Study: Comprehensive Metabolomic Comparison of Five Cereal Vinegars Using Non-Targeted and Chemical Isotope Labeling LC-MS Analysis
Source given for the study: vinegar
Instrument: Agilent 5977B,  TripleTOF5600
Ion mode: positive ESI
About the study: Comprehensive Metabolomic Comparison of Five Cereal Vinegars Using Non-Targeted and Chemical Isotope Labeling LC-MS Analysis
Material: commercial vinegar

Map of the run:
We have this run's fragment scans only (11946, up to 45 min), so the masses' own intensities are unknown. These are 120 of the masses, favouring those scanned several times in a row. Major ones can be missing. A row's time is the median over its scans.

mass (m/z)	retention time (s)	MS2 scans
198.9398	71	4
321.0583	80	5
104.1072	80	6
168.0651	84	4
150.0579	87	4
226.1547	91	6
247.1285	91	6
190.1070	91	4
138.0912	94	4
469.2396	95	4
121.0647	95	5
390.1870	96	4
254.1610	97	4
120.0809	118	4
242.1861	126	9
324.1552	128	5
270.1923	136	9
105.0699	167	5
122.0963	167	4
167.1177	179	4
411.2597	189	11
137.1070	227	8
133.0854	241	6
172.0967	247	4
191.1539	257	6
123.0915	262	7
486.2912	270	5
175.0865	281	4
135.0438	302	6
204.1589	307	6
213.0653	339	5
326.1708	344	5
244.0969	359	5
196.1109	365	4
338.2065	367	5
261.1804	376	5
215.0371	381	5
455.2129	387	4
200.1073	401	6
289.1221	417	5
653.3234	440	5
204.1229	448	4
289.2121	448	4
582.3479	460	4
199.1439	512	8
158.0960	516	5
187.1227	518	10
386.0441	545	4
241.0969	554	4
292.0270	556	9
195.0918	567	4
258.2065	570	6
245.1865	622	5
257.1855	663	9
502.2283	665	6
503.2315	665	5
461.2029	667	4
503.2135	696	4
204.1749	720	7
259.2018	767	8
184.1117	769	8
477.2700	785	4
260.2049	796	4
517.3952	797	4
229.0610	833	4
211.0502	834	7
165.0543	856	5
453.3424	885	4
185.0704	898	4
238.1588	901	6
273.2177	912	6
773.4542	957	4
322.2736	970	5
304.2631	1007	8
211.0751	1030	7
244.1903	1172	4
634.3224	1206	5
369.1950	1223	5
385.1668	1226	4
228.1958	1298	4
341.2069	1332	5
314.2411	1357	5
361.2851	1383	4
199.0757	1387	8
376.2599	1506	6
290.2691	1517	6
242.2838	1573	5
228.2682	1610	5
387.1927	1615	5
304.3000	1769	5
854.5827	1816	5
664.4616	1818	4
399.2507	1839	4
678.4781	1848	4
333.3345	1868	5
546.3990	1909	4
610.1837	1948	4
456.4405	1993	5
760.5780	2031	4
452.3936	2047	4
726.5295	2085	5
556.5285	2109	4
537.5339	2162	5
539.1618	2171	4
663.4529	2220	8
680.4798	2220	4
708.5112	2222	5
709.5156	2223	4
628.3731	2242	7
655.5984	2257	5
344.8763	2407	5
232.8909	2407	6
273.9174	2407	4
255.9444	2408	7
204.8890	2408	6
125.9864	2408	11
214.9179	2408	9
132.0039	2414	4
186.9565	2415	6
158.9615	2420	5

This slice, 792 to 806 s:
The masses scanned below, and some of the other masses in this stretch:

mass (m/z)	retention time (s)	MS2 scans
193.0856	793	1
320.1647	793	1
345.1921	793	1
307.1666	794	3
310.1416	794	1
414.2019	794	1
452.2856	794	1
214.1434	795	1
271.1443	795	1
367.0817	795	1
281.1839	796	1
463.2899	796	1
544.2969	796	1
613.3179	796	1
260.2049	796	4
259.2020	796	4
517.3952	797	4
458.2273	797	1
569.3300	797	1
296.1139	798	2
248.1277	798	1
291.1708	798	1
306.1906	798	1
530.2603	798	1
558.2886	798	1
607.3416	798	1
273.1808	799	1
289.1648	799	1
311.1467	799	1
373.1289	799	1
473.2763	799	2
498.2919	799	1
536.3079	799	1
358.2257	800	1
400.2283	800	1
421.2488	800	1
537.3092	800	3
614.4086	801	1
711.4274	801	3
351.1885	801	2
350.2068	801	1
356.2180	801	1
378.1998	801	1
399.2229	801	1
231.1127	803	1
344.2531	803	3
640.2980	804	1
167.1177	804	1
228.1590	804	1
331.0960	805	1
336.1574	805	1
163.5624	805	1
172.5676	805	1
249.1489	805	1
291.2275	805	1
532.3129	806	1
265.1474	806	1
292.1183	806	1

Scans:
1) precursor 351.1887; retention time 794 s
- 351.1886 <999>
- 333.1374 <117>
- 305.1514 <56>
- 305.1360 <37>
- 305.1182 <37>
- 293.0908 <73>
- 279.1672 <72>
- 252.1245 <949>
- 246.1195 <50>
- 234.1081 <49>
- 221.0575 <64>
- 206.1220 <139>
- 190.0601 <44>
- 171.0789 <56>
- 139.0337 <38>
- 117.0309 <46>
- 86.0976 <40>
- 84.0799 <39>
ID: C16H28N2NaO5+; most likely C16H28N2O5 as [M+Na]+. No structure assigned. (p = 0.84). Class: Carboxylic acids and derivatives. This ion alone may not settle the call.
Peak formulas, by exact mass:
  84.0799 = C5H10N+
  86.0976 = C5H12N+
  171.0789 = C10H12NaO+
  252.1245 = C13H18NO4+
  279.1672 = C13H24N2NaO3+
  351.1886 = C16H28N2NaO5+ precursor

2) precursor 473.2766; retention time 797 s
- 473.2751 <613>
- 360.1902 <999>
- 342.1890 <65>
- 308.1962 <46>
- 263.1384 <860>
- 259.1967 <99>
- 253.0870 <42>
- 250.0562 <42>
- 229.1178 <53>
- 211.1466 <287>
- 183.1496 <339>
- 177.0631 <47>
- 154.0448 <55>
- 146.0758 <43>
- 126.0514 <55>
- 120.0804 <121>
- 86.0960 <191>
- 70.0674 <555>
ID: C25H37N4O5+; most likely C25H36N4O5 as [M+H]+. No structure assigned. (p = 0.96). Class: Polypeptides.
Peak formulas, by exact mass:
  86.0960 = C5H12N+
  120.0804 = C8H10N+
  177.0631 = C4H9N4O4+
  183.1496 = C10H19N2O+
  229.1178 = C10H17N2O4+
  253.0870 = C16H13O3+
  263.1384 = C14H19N2O3+
  308.1962 = C16H26N3O3+
  360.1902 = C19H26N3O4+
  473.2751 = C25H37N4O5+ precursor
Candidates for C25H36N4O5 [M+H]+, with the chance of each:
  CCC(C)C(N)C(=O)N1CCCC1C(=O)N1CCCC1C(=O)NC(Cc1ccccc1)C(=O)O (in silico) 8%
  CC(C)CC(N)C(=O)N1CCCC1C(=O)N1CCCC1C(=O)NC(Cc1ccccc1)C(=O)O (in silico) 4%
  something else 88%

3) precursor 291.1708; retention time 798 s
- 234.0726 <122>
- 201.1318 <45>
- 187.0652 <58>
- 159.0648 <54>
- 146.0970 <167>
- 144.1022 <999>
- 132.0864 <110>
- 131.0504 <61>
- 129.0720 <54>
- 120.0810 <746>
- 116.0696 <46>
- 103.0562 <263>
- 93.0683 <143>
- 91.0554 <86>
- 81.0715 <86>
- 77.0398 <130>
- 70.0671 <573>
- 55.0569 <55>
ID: Low-mass fragments fit 146.0970 C10H12N+, 120.0810 C8H10N+, 91.0554 C7H7+, 77.0398 C6H5+. Often a marker: 120.0810 (phenylalanine immonium); isomers are possible. No formula scored well. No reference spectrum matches.

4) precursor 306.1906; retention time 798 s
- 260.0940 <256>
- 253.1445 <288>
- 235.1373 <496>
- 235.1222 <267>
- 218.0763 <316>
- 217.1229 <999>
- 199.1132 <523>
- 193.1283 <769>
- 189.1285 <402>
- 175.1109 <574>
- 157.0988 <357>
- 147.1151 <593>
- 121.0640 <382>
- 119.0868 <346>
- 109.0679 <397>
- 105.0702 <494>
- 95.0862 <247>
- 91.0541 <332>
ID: Tentative composition C14H28NO6+. This ion alone may not settle the call.

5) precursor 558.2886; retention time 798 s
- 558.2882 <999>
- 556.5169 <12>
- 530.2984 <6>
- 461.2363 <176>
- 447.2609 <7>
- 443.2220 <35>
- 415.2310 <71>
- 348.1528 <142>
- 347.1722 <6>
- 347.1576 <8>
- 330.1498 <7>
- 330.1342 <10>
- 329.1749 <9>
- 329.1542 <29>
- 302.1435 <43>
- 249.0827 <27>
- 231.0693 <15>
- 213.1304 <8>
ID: C26H41N5NaO7+; most likely C26H41N5O7 as [M+Na]+. No structure assigned. (p = 0.98). Class: Polypeptides.
Peak formulas, by exact mass:
  231.0693 = C5H12N4NaO5+
  302.1435 = C9H21N5NaO5+
  329.1542 = C23H21O2+
  415.2310 = C20H32N4NaO4+
  461.2363 = C21H34N4NaO6+
  558.2882 = C26H41N5NaO7+ precursor
Candidates for C26H41N5O7 [M+Na]+, with the chance of each:
  CCC(C)C(NC(=O)C(NC(=O)C1CCCN1C(=O)C1CCC(=O)N1)C(C)C)C(=O)N1CCCC1C(=O)O (in silico) 7%
  CC(C)CC(NC(=O)C(NC(=O)C1CCCN1C(=O)C1CCC(=O)N1)C(C)C)C(=O)N1CCCC1C(=O)O (in silico) 4%
  something else 89%

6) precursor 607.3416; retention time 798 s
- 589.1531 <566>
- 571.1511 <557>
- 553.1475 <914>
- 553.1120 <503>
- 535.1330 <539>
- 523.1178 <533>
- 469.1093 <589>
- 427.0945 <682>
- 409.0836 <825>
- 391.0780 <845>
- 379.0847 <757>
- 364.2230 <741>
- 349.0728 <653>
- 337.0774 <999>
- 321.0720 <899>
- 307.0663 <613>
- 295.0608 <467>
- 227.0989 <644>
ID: No formula scored well. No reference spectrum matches.

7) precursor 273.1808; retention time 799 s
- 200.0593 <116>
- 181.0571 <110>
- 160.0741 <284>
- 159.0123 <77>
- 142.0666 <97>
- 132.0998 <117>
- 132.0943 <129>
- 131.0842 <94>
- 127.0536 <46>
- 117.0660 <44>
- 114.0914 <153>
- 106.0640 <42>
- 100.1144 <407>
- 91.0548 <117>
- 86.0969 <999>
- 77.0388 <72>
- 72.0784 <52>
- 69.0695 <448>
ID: Low-mass fragments fit 86.0969 C5H12N+, 69.0695 C5H9+. Often a marker: 86.0969 (leucine or isoleucine immonium); isomers are possible. No formula scored well. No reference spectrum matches.

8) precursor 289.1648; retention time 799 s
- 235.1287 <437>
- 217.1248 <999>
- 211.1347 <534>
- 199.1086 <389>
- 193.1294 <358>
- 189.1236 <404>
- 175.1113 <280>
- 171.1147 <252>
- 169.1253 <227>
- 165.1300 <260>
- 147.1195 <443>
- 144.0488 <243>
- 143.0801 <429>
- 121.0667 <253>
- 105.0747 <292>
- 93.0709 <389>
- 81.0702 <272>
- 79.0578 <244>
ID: Tentative composition C14H25O6+. Some main peaks are unassigned, so the spectrum may be mixed.

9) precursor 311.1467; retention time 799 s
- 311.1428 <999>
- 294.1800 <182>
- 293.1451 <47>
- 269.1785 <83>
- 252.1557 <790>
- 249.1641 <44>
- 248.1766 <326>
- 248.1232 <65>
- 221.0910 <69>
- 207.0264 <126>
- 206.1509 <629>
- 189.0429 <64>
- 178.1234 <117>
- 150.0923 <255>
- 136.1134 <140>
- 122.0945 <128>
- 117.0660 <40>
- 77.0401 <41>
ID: Low-mass fragments fit 150.0923 C9H12NO+. No formula scored well. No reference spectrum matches.

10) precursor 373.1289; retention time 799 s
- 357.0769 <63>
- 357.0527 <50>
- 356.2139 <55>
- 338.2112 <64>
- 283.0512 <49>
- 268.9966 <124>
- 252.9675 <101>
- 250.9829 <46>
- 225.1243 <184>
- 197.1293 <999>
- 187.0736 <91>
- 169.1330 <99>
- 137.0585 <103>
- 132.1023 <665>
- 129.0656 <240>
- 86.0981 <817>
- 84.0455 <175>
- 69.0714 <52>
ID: Low-mass fragments fit 129.0656 C5H9N2O2+, 84.0455 C4H6NO+. Often a marker: 84.0455 (glutamate or glutamine fragment); isomers are possible. No formula scored well. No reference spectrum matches.

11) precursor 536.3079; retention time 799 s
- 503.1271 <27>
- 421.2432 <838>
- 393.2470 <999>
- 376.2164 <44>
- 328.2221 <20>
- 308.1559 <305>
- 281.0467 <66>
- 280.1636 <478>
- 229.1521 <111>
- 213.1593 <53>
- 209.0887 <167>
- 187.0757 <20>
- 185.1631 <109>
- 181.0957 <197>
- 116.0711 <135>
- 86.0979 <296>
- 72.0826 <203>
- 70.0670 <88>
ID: Elutes with scan 5, and together they fit one molecule, C26H41N5O7, as [M+Na]+ there and [M+H]+ here. That would make the ion C26H42N5O7+.
Peak formulas, by exact mass:
  116.0711 = C5H10NO2+
  209.0887 = C5H13N4O5+
  213.1593 = C11H21N2O2+
  308.1559 = C10H22N5O6+
  421.2432 = C21H33N4O5+
Candidates for C26H41N5O7 [M+H]+, with the chance of each:
  CCC(C)C(NC(=O)C(NC(=O)C1CCCN1C(=O)C1CCC(=O)N1)C(C)C)C(=O)N1CCCC1C(=O)O (in silico) 11%
  something else 89%

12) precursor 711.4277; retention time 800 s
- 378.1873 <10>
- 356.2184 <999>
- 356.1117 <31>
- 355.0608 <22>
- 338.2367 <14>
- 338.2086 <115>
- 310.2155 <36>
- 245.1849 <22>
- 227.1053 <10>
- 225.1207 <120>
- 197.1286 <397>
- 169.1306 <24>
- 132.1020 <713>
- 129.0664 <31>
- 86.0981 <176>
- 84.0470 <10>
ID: Composition C34H59N6O10+; not identified further. (p = 0.96).
Peak formulas, by exact mass:
  132.1020 = C6H14NO2+
  197.1286 = C10H17N2O2+
  225.1207 = C6H17N4O5+
  338.2086 = C17H28N3O4+
  356.2184 = C17H30N3O5+

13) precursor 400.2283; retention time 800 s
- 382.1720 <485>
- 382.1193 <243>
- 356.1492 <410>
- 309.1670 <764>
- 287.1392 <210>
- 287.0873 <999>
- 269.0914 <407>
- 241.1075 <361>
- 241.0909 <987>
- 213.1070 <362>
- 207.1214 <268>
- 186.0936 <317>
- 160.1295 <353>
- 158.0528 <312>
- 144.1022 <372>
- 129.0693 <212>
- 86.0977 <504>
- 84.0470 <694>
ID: Tentative composition C18H31N4O6+. The selected precursor is its M+1 isotope peak.

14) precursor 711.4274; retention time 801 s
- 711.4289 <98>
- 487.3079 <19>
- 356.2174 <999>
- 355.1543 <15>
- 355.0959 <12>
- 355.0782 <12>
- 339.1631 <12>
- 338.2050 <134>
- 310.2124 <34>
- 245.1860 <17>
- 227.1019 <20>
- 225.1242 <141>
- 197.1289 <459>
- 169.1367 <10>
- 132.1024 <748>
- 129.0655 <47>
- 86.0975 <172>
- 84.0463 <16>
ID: Composition C34H59N6O10+; not identified further. (p = 0.96).
Peak formulas, by exact mass:
  86.0975 = C5H12N+
  129.0655 = C5H9N2O2+
  132.1024 = C6H14NO2+
  197.1289 = C10H17N2O2+
  225.1242 = C11H17N2O3+
  338.2050 = C12H28N5O6+
  711.4289 = C34H59N6O10+ precursor

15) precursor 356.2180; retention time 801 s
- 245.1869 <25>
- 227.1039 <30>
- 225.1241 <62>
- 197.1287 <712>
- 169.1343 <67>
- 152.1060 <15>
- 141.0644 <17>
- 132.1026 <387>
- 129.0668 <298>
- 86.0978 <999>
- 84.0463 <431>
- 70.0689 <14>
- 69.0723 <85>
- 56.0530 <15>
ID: Composition C17H30N3O5+; not identified further.

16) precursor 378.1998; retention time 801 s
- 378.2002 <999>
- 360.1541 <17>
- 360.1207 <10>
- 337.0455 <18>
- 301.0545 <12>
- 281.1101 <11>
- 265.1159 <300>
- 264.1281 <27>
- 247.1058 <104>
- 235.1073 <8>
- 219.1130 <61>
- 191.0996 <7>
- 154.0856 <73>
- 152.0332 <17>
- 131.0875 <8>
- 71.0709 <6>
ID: C17H29N3NaO5+; most likely C17H29N3O5 as [M+Na]+. No structure assigned. (p = 0.95).
Peak formulas, by exact mass:
  152.0332 = C5H7NNaO3+
  154.0856 = C8H12NO2+
  219.1130 = C12H15N2O2+
  247.1058 = C11H16N2NaO3+
  265.1159 = C11H18N2NaO4+
  378.2002 = C17H29N3NaO5+ precursor
Candidates for C17H29N3O5 [M+Na]+, with the chance of each:
  CC(C)CC(NC(=O)C(CC(C)C)NC(=O)C1CCC(=O)N1)C(=O)O (in silico) 5%
  CCC(C)C(NC(=O)C1CCC(=O)N1)C(=O)NC(CC(C)C)C(=O)O (in silico) 4%
  CCC(C)C(NC(=O)C(NC(=O)C1CCC(=O)N1)C(C)CC)C(=O)O (in silico) 3%
  CCC(C)C(NC(=O)C(CC(C)C)NC(=O)C1CCC(=O)N1)C(=O)O (in silico) 3%
  something else 85%

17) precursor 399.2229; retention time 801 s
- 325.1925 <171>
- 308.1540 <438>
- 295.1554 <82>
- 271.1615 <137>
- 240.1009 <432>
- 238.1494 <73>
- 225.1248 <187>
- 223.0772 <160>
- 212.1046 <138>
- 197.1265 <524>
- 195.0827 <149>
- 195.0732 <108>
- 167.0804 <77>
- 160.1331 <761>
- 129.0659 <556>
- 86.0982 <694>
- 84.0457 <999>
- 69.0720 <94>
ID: C18H31N4O6+; most likely C18H30N4O6 as [M+H]+. No structure assigned. (p = 0.90). Class: Carboxylic acids and derivatives.
Peak formulas, by exact mass:
  84.0457 = C4H6NO+
  129.0659 = C5H9N2O2+
  160.1331 = C8H18NO2+
  195.0732 = C4H11N4O5+
  223.0772 = C15H11O2+
  225.1248 = C11H17N2O3+
  240.1009 = C15H14NO2+
  271.1615 = C8H23N4O6+

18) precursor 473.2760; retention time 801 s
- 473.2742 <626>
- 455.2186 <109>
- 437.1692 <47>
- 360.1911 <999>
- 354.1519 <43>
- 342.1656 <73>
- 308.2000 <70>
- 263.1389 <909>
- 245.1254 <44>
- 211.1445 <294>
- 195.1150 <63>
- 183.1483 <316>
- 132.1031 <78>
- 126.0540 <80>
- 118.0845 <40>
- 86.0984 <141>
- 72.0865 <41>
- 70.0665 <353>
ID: C25H37N4O5+; most likely C25H36N4O5 as [M+H]+. No structure assigned. (p = 0.96). Class: Polypeptides.
Peak formulas, by exact mass:
  70.0665 = C4H8N+
  132.1031 = C6H14NO2+
  183.1483 = C10H19N2O+
  211.1445 = C11H19N2O2+
  245.1254 = C9H17N4O4+
  263.1389 = C14H19N2O3+
  360.1911 = C19H26N3O4+
  473.2742 = C25H37N4O5+ precursor
Candidates for C25H36N4O5 [M+H]+, with the chance of each:
  CCC(C)C(N)C(=O)N1CCCC1C(=O)N1CCCC1C(=O)NC(Cc1ccccc1)C(=O)O (in silico) 8%
  CC(C)CC(N)C(=O)N1CCCC1C(=O)N1CCCC1C(=O)NC(Cc1ccccc1)C(=O)O (in silico) 4%
  something else 88%

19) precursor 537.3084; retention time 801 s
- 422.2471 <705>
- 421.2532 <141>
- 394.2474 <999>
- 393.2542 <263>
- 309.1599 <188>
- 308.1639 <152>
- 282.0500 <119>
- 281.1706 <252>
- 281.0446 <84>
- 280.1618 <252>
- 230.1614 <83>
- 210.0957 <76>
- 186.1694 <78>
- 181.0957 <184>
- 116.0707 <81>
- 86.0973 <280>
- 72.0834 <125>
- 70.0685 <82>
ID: Tentative composition C26H42N5O7+. The selected precursor is its M+1 isotope peak. (p = 0.60)

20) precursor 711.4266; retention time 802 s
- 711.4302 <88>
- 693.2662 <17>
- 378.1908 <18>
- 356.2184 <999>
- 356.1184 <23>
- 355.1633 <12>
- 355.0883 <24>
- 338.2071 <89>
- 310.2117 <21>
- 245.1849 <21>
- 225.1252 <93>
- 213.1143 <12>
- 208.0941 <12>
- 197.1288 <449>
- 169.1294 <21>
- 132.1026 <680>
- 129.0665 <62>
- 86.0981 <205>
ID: Composition C34H59N6O10+; not identified further. (p = 0.96).
Peak formulas, by exact mass:
  129.0665 = C5H9N2O2+
  132.1026 = C6H14NO2+
  197.1288 = C10H17N2O2+
  225.1252 = C11H17N2O3+
  338.2071 = C17H28N3O4+
  356.2184 = C17H30N3O5+
  711.4302 = C34H59N6O10+ precursor

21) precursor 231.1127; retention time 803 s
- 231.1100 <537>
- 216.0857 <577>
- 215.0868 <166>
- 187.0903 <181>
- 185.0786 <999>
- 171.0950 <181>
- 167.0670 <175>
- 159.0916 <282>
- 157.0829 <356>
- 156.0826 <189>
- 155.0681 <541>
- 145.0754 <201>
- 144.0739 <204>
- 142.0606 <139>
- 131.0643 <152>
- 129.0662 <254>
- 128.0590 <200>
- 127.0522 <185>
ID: Precursor loses C2H5NO2 to 156.0826. Low-mass fragments fit 159.0916 C10H11N2+. Often a marker: 159.0916 (tryptophan immonium); isomers are possible. No formula scored well. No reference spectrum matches.

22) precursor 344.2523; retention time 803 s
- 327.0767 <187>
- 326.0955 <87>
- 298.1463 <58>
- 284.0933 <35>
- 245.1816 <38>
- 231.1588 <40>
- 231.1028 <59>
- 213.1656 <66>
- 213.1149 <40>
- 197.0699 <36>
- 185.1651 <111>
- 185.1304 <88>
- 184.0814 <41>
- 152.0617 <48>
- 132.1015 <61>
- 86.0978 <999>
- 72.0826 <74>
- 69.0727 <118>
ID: Tentative composition C17H34N3O4+. (p = 0.57).
Peak formulas, by exact mass:
  86.0978 = C5H12N+
  132.1015 = C6H14NO2+
  185.1651 = C10H21N2O+
  213.1656 = C16H21+
  231.1588 = C12H23O4+
Candidates for C17H33N3O4 [M+H]+, with the chance of each:
  Leu-Val-Ile, CCC(C)C(NC(=O)C(NC(=O)C(N)CC(C)C)C(C)C)C(=O)O 9%
  Val-Ile-Leu, CCC(C)C(NC(=O)C(N)C(C)C)C(=O)NC(CC(C)C)C(=O)O 4%
  CCCC(N)C(=O)NC(C(=O)NC(C(=O)O)C(C)CC)C(C)CC (in silico) 3%
  Ile-Ile-Val, CCC(C)C(N)C(=O)NC(C(=O)NC(C(=O)O)C(C)C)C(C)CC 3%
  something else 81%

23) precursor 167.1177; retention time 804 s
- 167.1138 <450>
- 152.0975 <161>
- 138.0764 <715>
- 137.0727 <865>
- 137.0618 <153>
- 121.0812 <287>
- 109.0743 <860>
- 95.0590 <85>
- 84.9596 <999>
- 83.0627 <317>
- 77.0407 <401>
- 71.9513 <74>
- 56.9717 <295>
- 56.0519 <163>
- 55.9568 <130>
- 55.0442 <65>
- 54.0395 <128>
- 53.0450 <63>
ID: Tentative composition C9H15N2O+. This scan alone may not settle the call. Some main peaks are unassigned, so the spectrum may be mixed.

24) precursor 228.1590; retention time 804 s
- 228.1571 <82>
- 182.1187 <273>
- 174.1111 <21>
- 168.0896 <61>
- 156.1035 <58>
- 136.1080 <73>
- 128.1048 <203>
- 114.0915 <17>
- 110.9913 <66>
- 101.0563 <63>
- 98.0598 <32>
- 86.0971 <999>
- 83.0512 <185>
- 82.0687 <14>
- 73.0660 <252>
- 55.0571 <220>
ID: Composition C12H22NO3+; not identified further. (p = 0.93).
Peak formulas, by exact mass:
  73.0660 = C4H9O+
  86.0971 = C5H12N+
  182.1187 = C10H16NO2+

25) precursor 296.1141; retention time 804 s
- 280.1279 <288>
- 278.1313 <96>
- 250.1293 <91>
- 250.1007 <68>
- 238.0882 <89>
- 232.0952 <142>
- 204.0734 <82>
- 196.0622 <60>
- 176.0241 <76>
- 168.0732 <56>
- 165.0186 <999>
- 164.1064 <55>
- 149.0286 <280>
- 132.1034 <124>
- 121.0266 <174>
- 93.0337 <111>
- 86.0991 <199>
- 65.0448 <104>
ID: C14H18NO6+; most likely C14H17NO6 as [M+H]+. No structure assigned. This scan alone may not settle the call. (p = 0.76).
Peak formulas, by exact mass:
  93.0337 = C6H5O+
  132.1034 = C6H14NO2+
  164.1064 = C10H14NO+
  165.0186 = C8H5O4+
  196.0622 = C9H10NO4+

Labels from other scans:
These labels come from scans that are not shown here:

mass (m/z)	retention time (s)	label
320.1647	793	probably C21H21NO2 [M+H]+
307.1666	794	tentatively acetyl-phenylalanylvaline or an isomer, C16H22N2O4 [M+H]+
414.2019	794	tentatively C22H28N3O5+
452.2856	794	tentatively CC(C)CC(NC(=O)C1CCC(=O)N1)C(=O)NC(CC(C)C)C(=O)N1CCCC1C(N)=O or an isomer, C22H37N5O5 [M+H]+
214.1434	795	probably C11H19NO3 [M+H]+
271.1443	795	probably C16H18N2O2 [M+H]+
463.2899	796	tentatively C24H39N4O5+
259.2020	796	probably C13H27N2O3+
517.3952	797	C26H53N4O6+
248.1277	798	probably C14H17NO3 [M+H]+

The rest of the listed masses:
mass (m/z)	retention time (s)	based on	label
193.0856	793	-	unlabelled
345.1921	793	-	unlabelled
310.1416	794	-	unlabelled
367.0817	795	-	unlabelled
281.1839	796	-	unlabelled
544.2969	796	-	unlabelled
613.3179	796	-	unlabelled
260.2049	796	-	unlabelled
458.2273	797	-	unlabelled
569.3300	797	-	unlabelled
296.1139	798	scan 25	probably C14H17NO6 [M+H]+
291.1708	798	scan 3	unlabelled
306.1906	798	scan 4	tentatively C14H28NO6+
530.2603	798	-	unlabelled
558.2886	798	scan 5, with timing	probably [M+Na]+ of the molecule that gives 536.3079 (C26H41N5O7)
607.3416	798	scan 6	unlabelled
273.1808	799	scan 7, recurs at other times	unlabelled (perhaps background, or a peak's tail)
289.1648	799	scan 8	tentatively C14H25O6+ (the spectrum may be mixed)
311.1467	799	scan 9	unlabelled
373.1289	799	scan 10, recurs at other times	unlabelled (perhaps background, or a peak's tail)
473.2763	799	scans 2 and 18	probably C25H36N4O5 [M+H]+
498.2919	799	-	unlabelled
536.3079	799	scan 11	probably C26H41N5O7 [M+H]+
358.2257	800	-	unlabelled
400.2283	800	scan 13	perhaps an isotope peak of C18H31N4O6+
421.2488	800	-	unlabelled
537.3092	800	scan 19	perhaps an isotope peak of C26H42N5O7+
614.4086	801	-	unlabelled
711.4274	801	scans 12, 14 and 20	C34H59N6O10+
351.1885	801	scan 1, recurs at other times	probably C16H28N2O5 [M+Na]+ (perhaps background, or a peak's tail)
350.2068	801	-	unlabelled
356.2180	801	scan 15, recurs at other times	probably C17H30N3O5+ (perhaps background, or a peak's tail)
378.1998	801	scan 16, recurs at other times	probably C17H29N3O5 [M+Na]+ (perhaps background, or a peak's tail)
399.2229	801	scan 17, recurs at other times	probably C18H30N4O6 [M+H]+ (perhaps background, or a peak's tail)
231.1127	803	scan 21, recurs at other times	unlabelled (perhaps background, or a peak's tail)
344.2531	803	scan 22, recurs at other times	tentatively C17H34N3O4+ (perhaps background, or a peak's tail)
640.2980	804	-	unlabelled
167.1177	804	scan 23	tentatively C9H15N2O+ (the spectrum may be mixed)
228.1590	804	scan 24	C12H22NO3+
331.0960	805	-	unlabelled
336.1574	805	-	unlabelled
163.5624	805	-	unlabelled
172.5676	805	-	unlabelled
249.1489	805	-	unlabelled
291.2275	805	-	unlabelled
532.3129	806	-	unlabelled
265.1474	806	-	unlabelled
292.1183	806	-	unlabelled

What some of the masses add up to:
- At 799 s, 2 masses probably come from one molecule, C26H41N5O7: 536.3079 [M+H]+ and 558.2886 [M+Na]+.